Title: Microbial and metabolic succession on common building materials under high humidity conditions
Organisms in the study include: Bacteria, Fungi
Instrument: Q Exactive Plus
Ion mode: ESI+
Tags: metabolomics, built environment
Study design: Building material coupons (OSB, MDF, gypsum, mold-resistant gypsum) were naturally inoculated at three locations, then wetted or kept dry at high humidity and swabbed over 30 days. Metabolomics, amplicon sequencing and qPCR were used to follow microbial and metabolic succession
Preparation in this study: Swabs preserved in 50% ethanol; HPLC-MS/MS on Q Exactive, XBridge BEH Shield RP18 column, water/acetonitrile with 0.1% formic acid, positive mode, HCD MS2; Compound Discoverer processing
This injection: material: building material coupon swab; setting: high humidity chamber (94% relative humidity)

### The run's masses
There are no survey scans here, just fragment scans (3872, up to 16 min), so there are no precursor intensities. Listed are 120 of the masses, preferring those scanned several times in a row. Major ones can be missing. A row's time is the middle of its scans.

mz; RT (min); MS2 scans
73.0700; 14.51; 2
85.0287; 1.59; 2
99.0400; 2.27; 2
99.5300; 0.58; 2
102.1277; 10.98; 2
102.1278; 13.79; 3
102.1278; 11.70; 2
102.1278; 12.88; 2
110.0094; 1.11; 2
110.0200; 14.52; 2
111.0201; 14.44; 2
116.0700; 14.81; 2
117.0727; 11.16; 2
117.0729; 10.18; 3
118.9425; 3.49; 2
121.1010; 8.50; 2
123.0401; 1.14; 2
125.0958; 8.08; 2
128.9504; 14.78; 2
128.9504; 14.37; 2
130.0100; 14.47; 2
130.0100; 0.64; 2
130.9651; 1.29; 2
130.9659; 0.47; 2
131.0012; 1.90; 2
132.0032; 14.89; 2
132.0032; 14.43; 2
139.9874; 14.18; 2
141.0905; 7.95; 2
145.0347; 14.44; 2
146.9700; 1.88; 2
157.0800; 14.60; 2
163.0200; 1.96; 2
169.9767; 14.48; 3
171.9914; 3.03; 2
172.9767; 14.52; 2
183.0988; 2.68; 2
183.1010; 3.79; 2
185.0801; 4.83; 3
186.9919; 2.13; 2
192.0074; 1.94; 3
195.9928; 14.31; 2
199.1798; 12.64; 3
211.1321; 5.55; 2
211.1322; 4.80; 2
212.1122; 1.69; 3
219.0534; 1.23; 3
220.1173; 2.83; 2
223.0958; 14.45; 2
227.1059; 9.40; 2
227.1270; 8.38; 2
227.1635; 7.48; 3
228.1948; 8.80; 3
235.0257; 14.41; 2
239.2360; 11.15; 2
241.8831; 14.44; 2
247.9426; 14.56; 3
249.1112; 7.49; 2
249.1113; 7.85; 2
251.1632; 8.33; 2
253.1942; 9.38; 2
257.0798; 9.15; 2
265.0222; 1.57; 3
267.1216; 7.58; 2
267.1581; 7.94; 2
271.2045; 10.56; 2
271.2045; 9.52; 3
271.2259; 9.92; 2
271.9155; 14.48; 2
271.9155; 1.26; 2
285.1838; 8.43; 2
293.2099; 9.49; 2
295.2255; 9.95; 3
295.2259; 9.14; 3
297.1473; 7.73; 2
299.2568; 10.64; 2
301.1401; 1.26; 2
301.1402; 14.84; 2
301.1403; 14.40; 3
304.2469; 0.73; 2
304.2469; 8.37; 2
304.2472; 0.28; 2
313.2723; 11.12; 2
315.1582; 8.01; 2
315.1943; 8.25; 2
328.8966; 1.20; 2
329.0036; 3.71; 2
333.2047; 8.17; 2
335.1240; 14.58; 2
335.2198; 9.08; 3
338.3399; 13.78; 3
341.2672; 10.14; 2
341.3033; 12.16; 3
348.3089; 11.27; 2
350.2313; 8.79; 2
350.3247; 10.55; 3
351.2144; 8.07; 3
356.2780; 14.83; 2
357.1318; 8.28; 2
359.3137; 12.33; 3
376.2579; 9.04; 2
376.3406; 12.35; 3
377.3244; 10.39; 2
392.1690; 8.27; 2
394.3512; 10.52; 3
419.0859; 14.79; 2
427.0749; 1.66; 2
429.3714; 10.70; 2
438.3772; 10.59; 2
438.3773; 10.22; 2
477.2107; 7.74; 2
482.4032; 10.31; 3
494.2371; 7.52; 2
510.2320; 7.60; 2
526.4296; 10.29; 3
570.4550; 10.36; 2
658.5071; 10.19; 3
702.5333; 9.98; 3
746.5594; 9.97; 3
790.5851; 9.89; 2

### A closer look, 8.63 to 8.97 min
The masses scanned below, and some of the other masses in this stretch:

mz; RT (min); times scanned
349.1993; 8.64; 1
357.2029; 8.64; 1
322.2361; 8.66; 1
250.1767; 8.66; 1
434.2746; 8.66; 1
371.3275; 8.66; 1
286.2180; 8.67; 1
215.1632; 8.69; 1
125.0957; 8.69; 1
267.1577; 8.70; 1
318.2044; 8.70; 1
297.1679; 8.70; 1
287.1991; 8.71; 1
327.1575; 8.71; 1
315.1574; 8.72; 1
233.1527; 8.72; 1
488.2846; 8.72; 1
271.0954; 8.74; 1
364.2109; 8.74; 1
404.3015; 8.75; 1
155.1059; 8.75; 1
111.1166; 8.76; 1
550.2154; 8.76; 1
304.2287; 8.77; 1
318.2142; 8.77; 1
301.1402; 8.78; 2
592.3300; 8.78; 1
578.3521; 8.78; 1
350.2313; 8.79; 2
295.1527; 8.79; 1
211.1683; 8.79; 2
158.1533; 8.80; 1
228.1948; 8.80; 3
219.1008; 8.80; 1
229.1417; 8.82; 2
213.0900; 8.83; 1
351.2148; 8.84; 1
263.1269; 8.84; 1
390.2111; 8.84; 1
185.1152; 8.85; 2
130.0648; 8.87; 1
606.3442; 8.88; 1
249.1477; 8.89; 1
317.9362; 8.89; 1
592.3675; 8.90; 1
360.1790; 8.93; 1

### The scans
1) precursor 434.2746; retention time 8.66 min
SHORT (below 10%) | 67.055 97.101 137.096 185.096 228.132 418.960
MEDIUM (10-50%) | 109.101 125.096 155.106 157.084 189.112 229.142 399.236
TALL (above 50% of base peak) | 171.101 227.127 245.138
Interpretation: Ion formula probably C21H40NO8+.
Peaks:
67.055: C5H7+
97.101: C7H13+
109.101: C8H13+
125.096: C8H13O+
137.096: C9H13O+
155.106: C9H15O2+
171.101: C9H15O3+
185.096: C13H13O+
189.112: C9H17O4+
227.127: C12H19O4+
229.142: C12H21O4+
245.138: C12H21O5+
399.236: C21H35O7+

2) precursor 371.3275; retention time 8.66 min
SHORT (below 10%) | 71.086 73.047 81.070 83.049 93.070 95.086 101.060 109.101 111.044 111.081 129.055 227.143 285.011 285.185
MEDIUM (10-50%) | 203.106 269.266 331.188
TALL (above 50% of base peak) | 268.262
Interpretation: Ion formula probably C21H43N2O3+. This scan alone may not settle the call. Confidence 0.78.
Peaks:
268.262: C17H34NO+

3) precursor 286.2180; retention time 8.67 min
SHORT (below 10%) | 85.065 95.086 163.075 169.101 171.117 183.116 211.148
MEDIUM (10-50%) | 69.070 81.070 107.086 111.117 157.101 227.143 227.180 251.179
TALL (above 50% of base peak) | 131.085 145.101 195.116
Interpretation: By mass alone: 171.117 C13H15+, 157.101 C12H13+, 145.101 C11H13+, 131.085 C10H11+, 111.117 C8H15+, 107.086 C8H11+, 95.086 C7H11+, 85.065 C5H9O+, 81.070 C6H9+, 69.070 C5H9+. Formula: undetermined. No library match.

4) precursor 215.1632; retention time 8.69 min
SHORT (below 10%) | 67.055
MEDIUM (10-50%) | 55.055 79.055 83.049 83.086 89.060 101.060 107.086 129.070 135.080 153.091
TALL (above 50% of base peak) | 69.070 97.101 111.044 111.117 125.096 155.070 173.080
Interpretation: Ion formula probably C12H23O3+. Confidence 0.56.
Peaks:
55.055: C4H7+
67.055: C5H7+
69.070: C5H9+
79.055: C6H7+
83.049: C5H7O+
83.086: C6H11+
97.101: C7H13+
101.060: C5H9O2+
107.086: C8H11+
111.044: C6H7O2+
111.117: C8H15+
125.096: C8H13O+
135.080: C9H11O+
153.091: C9H13O2+

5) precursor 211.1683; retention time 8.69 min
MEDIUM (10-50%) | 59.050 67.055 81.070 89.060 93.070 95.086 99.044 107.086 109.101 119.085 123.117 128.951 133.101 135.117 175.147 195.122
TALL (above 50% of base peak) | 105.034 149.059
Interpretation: Ion C13H23O2+, likely [M+H]+ of C13H22O2; structure open. Confidence 0.98.
Peaks:
59.050: C3H7O+
67.055: C5H7+
81.070: C6H9+
93.070: C7H9+
95.086: C7H11+
99.044: C5H7O2+
107.086: C8H11+
109.101: C8H13+
123.117: C9H15+
133.101: C10H13+
135.117: C10H15+
175.147: C13H19+

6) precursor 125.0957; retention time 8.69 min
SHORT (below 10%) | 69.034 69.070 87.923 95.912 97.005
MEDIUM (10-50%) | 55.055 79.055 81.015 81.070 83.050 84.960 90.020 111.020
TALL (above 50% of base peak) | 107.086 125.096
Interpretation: Ion C8H13O+, likely [M+H]+ of C8H12O; structure open. This scan alone may not settle the call. Confidence 0.71.
Peaks:
55.055: C4H7+
69.034: C4H5O+
69.070: C5H9+
79.055: C6H7+
81.070: C6H9+
83.050: C5H7O+
107.086: C8H11+
125.096: C8H13O+ (precursor)
Ranked candidates:
2,3-Dimethyl-2-cyclohexen-1-one, CC1=C(C)C(=O)CCC1 as [M+H]+: 0.15
gamma-Octanolactone, CCCCC1CCC(=O)O1 as [M+H-H2O]+: 0.06
3,4,4-Trimethyl-2-cyclopenten-1-one, CC1=CC(=O)CC1(C)C as [M+H]+: 0.05
not listed: 0.74

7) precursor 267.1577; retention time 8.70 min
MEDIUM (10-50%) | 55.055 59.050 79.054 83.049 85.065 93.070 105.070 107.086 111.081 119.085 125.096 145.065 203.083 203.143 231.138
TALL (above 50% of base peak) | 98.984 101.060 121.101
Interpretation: The ion is C15H23O4+. Confidence 1.00.
Peaks:
55.055: C4H7+
59.050: C3H7O+
79.054: C6H7+
83.049: C5H7O+
85.065: C5H9O+
93.070: C7H9+
101.060: C5H9O2+
105.070: C8H9+
107.086: C8H11+
111.081: C7H11O+
119.085: C9H11+
121.101: C9H13+
125.096: C8H13O+
145.065: C10H9O+
203.143: C14H19O+
231.138: C15H19O2+

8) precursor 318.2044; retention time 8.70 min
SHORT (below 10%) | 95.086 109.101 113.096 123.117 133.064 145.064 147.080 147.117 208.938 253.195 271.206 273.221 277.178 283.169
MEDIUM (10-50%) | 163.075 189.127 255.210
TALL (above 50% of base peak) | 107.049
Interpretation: [M+NH4]+ of C19H24O3; probably Centrolobol, Oc1ccc(CCCCC(O)CCc2ccc(O)cc2)cc1 or a near isomer. Confidence 0.72.
Peaks:
95.086: C7H11+
107.049: C7H7O+
109.101: C8H13+
113.096: C7H13O+
123.117: C9H15+
133.064: C9H9O+
145.064: C10H9O+
147.080: C10H11O+
147.117: C11H15+
163.075: C10H11O2+
189.127: C13H17O+
283.169: C19H23O2+
Ranked candidates for C19H24O3 [M+NH4]+:
Centrolobol, Oc1ccc(CCCCC(O)CCc2ccc(O)cc2)cc1: 0.37
not listed: 0.63

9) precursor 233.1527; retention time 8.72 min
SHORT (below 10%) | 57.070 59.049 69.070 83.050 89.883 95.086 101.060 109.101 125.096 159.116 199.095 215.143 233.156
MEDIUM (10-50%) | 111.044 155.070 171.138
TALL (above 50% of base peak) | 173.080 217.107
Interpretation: The ion is C15H21O2+. Much of the strong signal is not assigned to this ion.

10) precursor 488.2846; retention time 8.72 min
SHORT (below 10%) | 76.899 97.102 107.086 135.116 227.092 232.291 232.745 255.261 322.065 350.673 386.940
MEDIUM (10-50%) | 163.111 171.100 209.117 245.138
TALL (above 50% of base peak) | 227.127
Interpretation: Ion formula probably C24H42NO9+. Confidence 0.63.
Peaks:
107.086: C8H11+
135.116: C10H15+
163.111: C11H15O+
209.117: C12H17O3+
227.092: C11H15O5+
227.127: C12H19O4+
245.138: C12H21O5+

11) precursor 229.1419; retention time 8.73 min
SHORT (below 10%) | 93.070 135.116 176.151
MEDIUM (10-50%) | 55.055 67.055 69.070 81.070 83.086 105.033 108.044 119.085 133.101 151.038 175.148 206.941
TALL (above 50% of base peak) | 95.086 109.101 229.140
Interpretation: Precursor loses C6H10O4 to 83.086. By mass alone: 135.116 C10H15+, 109.101 C8H13+, 95.086 C7H11+, 93.070 C7H9+, 83.086 C6H11+, 81.070 C6H9+, 69.070 C5H9+, 67.055 C5H7+. Formula: undetermined. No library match.

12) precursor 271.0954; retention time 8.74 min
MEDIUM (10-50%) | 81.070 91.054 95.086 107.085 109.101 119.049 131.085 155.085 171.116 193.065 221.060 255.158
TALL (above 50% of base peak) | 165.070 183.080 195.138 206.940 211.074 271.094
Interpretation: Precursor loses C2H4O2 to 211.074. By mass alone: 171.116 C13H15+, 155.085 C12H11+, 131.085 C10H11+, 109.101 C8H13+, 107.085 C8H11+, 95.086 C7H11+, 91.054 C7H7+, 81.070 C6H9+. Formula: undetermined. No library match.

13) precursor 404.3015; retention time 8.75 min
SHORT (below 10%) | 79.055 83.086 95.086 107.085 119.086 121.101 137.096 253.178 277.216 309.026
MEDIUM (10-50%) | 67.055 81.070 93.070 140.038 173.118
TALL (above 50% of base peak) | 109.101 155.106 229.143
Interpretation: Ion C21H42NO6+, likely [M+NH4]+ of C21H38O6; structure open. Confidence 0.91.
Peaks:
67.055: C5H7+
79.055: C6H7+
81.070: C6H9+
83.086: C6H11+
93.070: C7H9+
95.086: C7H11+
107.085: C8H11+
109.101: C8H13+
119.086: C9H11+
121.101: C9H13+
137.096: C9H13O+
155.106: C9H15O2+
173.118: C9H17O3+
229.143: C12H21O4+
277.216: C18H29O2+

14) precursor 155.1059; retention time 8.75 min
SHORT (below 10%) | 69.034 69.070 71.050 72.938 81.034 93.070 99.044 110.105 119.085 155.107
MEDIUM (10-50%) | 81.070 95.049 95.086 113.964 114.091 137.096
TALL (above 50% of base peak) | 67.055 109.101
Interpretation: Ion C9H15O2+, likely [M+H]+ of C9H14O2; structure open. Confidence 0.88.
Peaks:
67.055: C5H7+
69.070: C5H9+
71.050: C4H7O+
81.034: C5H5O+
81.070: C6H9+
93.070: C7H9+
95.049: C6H7O+
95.086: C7H11+
99.044: C5H7O2+
109.101: C8H13+
137.096: C9H13O+
155.107: C9H15O2+ (precursor)
Ranked candidates for C9H14O2 [M+H]+:
5-pent-1-enyloxolan-2-one, CCCC=CC1CCC(=O)O1: 0.14
not listed: 0.86

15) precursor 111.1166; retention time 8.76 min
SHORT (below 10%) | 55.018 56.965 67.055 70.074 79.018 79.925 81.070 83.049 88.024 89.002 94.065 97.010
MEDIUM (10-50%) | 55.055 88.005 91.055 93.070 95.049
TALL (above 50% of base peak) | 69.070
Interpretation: The ion is C8H15+. Confidence 1.00.
Peaks:
55.055: C4H7+
67.055: C5H7+
69.070: C5H9+

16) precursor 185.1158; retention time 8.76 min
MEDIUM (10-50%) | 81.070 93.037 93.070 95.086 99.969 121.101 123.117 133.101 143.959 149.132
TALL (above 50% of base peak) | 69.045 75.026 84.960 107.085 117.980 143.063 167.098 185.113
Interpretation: Precursor loses CH2O2 + H2O to 121.101. By mass alone: 133.101 C10H13+, 123.117 C9H15+, 121.101 C9H13+, 107.085 C8H11+, 95.086 C7H11+, 93.070 C7H9+, 81.070 C6H9+. Formula: undetermined. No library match.

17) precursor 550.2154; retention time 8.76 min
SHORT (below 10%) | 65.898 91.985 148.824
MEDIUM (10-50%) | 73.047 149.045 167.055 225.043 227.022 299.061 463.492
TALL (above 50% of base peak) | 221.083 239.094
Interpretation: Reads as siloxane background ion. Confidence 0.95.

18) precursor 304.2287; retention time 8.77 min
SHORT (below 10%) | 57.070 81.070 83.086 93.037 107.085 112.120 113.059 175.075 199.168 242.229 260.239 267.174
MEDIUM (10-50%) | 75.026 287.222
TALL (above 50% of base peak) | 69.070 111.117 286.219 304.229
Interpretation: Precursor loses H2O to 286.219. By mass alone: 111.117 C8H15+, 69.070 C5H9+. Formula candidates: C16H34NO2S+ 0.44. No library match.

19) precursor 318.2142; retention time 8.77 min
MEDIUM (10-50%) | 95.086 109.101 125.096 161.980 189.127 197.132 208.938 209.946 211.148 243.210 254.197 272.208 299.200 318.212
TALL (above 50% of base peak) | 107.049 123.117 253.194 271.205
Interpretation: Ion formula probably C20H29O3+. The selected precursor is its M+1 isotope peak. Confidence 0.72.

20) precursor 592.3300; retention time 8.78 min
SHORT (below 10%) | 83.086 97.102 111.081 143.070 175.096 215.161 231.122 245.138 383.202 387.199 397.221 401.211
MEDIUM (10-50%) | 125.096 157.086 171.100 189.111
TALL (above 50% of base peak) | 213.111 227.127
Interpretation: Ion formula probably C28H50NO12+.
Peaks:
83.086: C6H11+
97.102: C7H13+
111.081: C7H11O+
125.096: C8H13O+
143.070: C7H11O3+
157.086: C8H13O3+
175.096: C8H15O4+
213.111: C11H17O4+
227.127: C12H19O4+
231.122: C11H19O5+
245.138: C12H21O5+
397.221: C21H33O7+

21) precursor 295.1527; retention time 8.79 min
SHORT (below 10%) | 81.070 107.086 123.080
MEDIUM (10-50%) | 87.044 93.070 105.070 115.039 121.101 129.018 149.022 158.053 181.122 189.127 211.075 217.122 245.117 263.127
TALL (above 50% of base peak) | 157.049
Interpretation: Ion C16H23O5+, likely [M+H]+ of C16H22O5; structure open. Confidence 0.85.
Peaks:
81.070: C6H9+
87.044: C4H7O2+
93.070: C7H9+
105.070: C8H9+
107.086: C8H11+
115.039: C5H7O3+
121.101: C9H13+
123.080: C8H11O+
129.018: C5H5O4+
149.022: C8H5O3+
157.049: C7H9O4+
181.122: C11H17O2+
189.127: C13H17O+
211.075: C14H11O2+
217.122: C14H17O2+
245.117: C15H17O3+
263.127: C15H19O4+

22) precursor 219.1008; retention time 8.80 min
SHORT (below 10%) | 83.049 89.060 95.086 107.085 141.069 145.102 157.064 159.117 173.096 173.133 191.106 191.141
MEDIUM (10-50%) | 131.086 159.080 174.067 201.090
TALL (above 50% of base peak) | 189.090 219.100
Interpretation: The ion is C13H15O3+. Confidence 1.00.
Peaks:
83.049: C5H7O+
95.086: C7H11+
107.085: C8H11+
131.086: C10H11+
141.069: C11H9+
145.102: C11H13+
157.064: C11H9O+
159.080: C11H11O+
173.096: C12H13O+
174.067: C11H10O2+•
189.090: C12H13O2+
191.106: C12H15O2+
201.090: C13H13O2+
219.100: C13H15O3+ (precursor)

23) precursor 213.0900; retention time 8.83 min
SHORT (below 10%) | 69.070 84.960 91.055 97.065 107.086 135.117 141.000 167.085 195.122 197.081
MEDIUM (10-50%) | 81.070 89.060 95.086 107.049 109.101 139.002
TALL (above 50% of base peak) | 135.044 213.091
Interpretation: Ion C14H13O2+, likely [M+H]+ of C14H12O2; structure open. Confidence 0.91.
Peaks:
81.070: C6H9+
91.055: C7H7+
97.065: C6H9O+
107.049: C7H7O+
135.044: C8H7O2+
167.085: C13H11+
213.091: C14H13O2+ (precursor)

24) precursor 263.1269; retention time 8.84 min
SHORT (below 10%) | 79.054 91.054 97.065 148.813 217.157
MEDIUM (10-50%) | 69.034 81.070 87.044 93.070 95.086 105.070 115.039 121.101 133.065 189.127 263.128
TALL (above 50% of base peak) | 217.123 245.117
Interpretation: The ion is C15H19O4+. Confidence 1.00.
Peaks:
69.034: C4H5O+
79.054: C6H7+
81.070: C6H9+
87.044: C4H7O2+
91.054: C7H7+
93.070: C7H9+
95.086: C7H11+
97.065: C6H9O+
105.070: C8H9+
115.039: C5H7O3+
121.101: C9H13+
133.065: C9H9O+
189.127: C13H17O+
217.123: C14H17O2+
245.117: C15H17O3+
263.128: C15H19O4+ (precursor)

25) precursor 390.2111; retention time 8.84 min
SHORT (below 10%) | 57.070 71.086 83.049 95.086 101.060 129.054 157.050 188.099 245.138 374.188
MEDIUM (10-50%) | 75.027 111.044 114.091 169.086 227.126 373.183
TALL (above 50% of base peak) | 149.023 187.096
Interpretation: The ion is C18H32NO8+. Confidence 0.98.
Peaks:
83.049: C5H7O+
95.086: C7H11+
101.060: C5H9O2+
111.044: C6H7O2+
129.054: C6H9O3+
149.023: C8H5O3+
169.086: C9H13O3+
187.096: C9H15O4+

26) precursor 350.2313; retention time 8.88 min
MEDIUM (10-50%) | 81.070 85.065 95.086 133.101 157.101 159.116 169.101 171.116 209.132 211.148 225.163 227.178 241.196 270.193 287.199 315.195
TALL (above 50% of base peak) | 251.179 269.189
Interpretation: The ion is C20H32NO4+. Confidence 1.00.
Peaks:
81.070: C6H9+
85.065: C5H9O+
95.086: C7H11+
133.101: C10H13+
157.101: C12H13+
159.116: C12H15+
169.101: C13H13+
171.116: C13H15+
225.163: C17H21+
227.178: C17H23+
241.196: C18H25+
251.179: C19H23+
269.189: C19H25O+
287.199: C19H27O2+
315.195: C20H27O3+

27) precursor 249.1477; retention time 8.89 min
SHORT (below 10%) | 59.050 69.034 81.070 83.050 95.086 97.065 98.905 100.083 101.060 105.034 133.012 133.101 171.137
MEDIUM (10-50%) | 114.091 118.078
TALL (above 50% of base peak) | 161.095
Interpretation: Ion C15H21O3+, likely [M+H]+ of C15H20O3; structure open. Confidence 0.94.
Peaks:
59.050: C3H7O+
69.034: C4H5O+
81.070: C6H9+
83.050: C5H7O+
95.086: C7H11+
97.065: C6H9O+
101.060: C5H9O2+
105.034: C7H5O+
118.078: C9H10+•
133.101: C10H13+
161.095: C11H13O+
Ranked candidates for C15H20O3 [M+H]+:
ethyl 3-(4-tert-butylphenyl)-3-oxopropanoate, CCOC(=O)CC(=O)c1ccc(C(C)(C)C)cc1: 0.08
CC(C)(C)c1ccc(C(=O)OCC=CCO)cc1 (in silico): 0.08
O=C(CCCCc1ccccc1)OCC=CCO (in silico): 0.03
not listed: 0.81

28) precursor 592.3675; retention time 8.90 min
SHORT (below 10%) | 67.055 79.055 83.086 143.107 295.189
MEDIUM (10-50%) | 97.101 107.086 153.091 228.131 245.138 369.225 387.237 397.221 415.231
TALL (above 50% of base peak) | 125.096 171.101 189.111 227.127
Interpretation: Ion C29H54NO11+, likely [M+NH4]+ of C29H50O11; structure open. Confidence 0.98.
Peaks:
67.055: C5H7+
83.086: C6H11+
97.101: C7H13+
107.086: C8H11+
125.096: C8H13O+
143.107: C8H15O2+
153.091: C9H13O2+
171.101: C9H15O3+
189.111: C9H17O4+
227.127: C12H19O4+
245.138: C12H21O5+
369.225: C20H33O6+
387.237: C20H35O7+
415.231: C21H35O8+

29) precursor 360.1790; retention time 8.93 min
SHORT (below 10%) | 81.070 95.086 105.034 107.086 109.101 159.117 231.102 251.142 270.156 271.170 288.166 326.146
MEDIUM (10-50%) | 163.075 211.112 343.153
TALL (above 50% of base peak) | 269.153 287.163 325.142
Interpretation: Ion C20H26NO5+, likely [M+NH4]+ of C20H22O5; structure open. Confidence 0.98.
Peaks:
81.070: C6H9+
95.086: C7H11+
105.034: C7H5O+
107.086: C8H11+
109.101: C8H13+
159.117: C12H15+
163.075: C10H11O2+
211.112: C15H15O+
231.102: C14H15O3+
251.142: C18H19O+
269.153: C18H21O2+
271.170: C18H23O2+
287.163: C18H23O3+
325.142: C20H21O4+
343.153: C20H23O5+

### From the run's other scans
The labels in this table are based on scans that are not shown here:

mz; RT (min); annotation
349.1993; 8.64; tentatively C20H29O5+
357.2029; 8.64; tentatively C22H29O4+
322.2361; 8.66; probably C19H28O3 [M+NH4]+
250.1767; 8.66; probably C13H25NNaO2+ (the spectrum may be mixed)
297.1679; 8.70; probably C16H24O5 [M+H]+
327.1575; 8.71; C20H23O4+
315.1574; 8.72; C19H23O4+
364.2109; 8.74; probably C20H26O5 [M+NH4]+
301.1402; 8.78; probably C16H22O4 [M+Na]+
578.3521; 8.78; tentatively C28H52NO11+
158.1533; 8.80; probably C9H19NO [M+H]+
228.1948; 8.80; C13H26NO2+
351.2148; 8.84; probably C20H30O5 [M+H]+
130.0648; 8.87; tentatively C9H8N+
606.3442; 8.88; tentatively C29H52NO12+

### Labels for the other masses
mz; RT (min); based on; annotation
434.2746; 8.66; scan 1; tentatively C21H40NO8+
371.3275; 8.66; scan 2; tentatively C21H43N2O3+
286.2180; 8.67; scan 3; unknown
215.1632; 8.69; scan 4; tentatively C12H23O3+
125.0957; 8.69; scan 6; probably C8H12O [M+H]+
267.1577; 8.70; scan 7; C15H23O4+
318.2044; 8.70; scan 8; likely Centrolobol or an isomer, C19H24O3 [M+NH4]+
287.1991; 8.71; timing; probably [M+H-H2O]+ of the molecule that gives 322.2361 (C19H28O3)
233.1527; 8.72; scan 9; probably C15H21O2+ (the spectrum may be mixed)
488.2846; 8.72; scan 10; tentatively C24H42NO9+
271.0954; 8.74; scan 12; unknown
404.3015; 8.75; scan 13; probably C21H38O6 [M+NH4]+
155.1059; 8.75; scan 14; probably C9H14O2 [M+H]+
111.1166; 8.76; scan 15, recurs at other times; C8H15+ (perhaps background, or a peak's tail)
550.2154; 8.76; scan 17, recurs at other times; probably a siloxane background ion (perhaps background, or a peak's tail)
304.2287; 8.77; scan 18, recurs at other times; unknown (perhaps background, or a peak's tail)
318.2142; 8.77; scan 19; perhaps an isotope peak of C20H29O3+
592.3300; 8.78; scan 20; tentatively C28H50NO12+
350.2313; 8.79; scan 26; C20H32NO4+
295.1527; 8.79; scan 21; probably C16H22O5 [M+H]+
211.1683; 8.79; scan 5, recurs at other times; probably C13H22O2 [M+H]+ (perhaps background, or a peak's tail)
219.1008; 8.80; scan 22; C13H15O3+
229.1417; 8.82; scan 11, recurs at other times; unknown (perhaps background, or a peak's tail)
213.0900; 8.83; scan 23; probably C14H12O2 [M+H]+
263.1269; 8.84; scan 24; C15H19O4+
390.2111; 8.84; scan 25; C18H32NO8+
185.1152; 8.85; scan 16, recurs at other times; unknown (perhaps background, or a peak's tail)
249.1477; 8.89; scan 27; probably C15H20O3 [M+H]+
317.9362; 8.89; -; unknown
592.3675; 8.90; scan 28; probably C29H50O11 [M+NH4]+
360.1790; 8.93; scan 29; probably C20H22O5 [M+NH4]+

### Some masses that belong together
- At 8.66 min, 2 masses probably come from one molecule, C19H28O3: 322.2361 [M+NH4]+ and 287.1991 [M+H-H2O]+.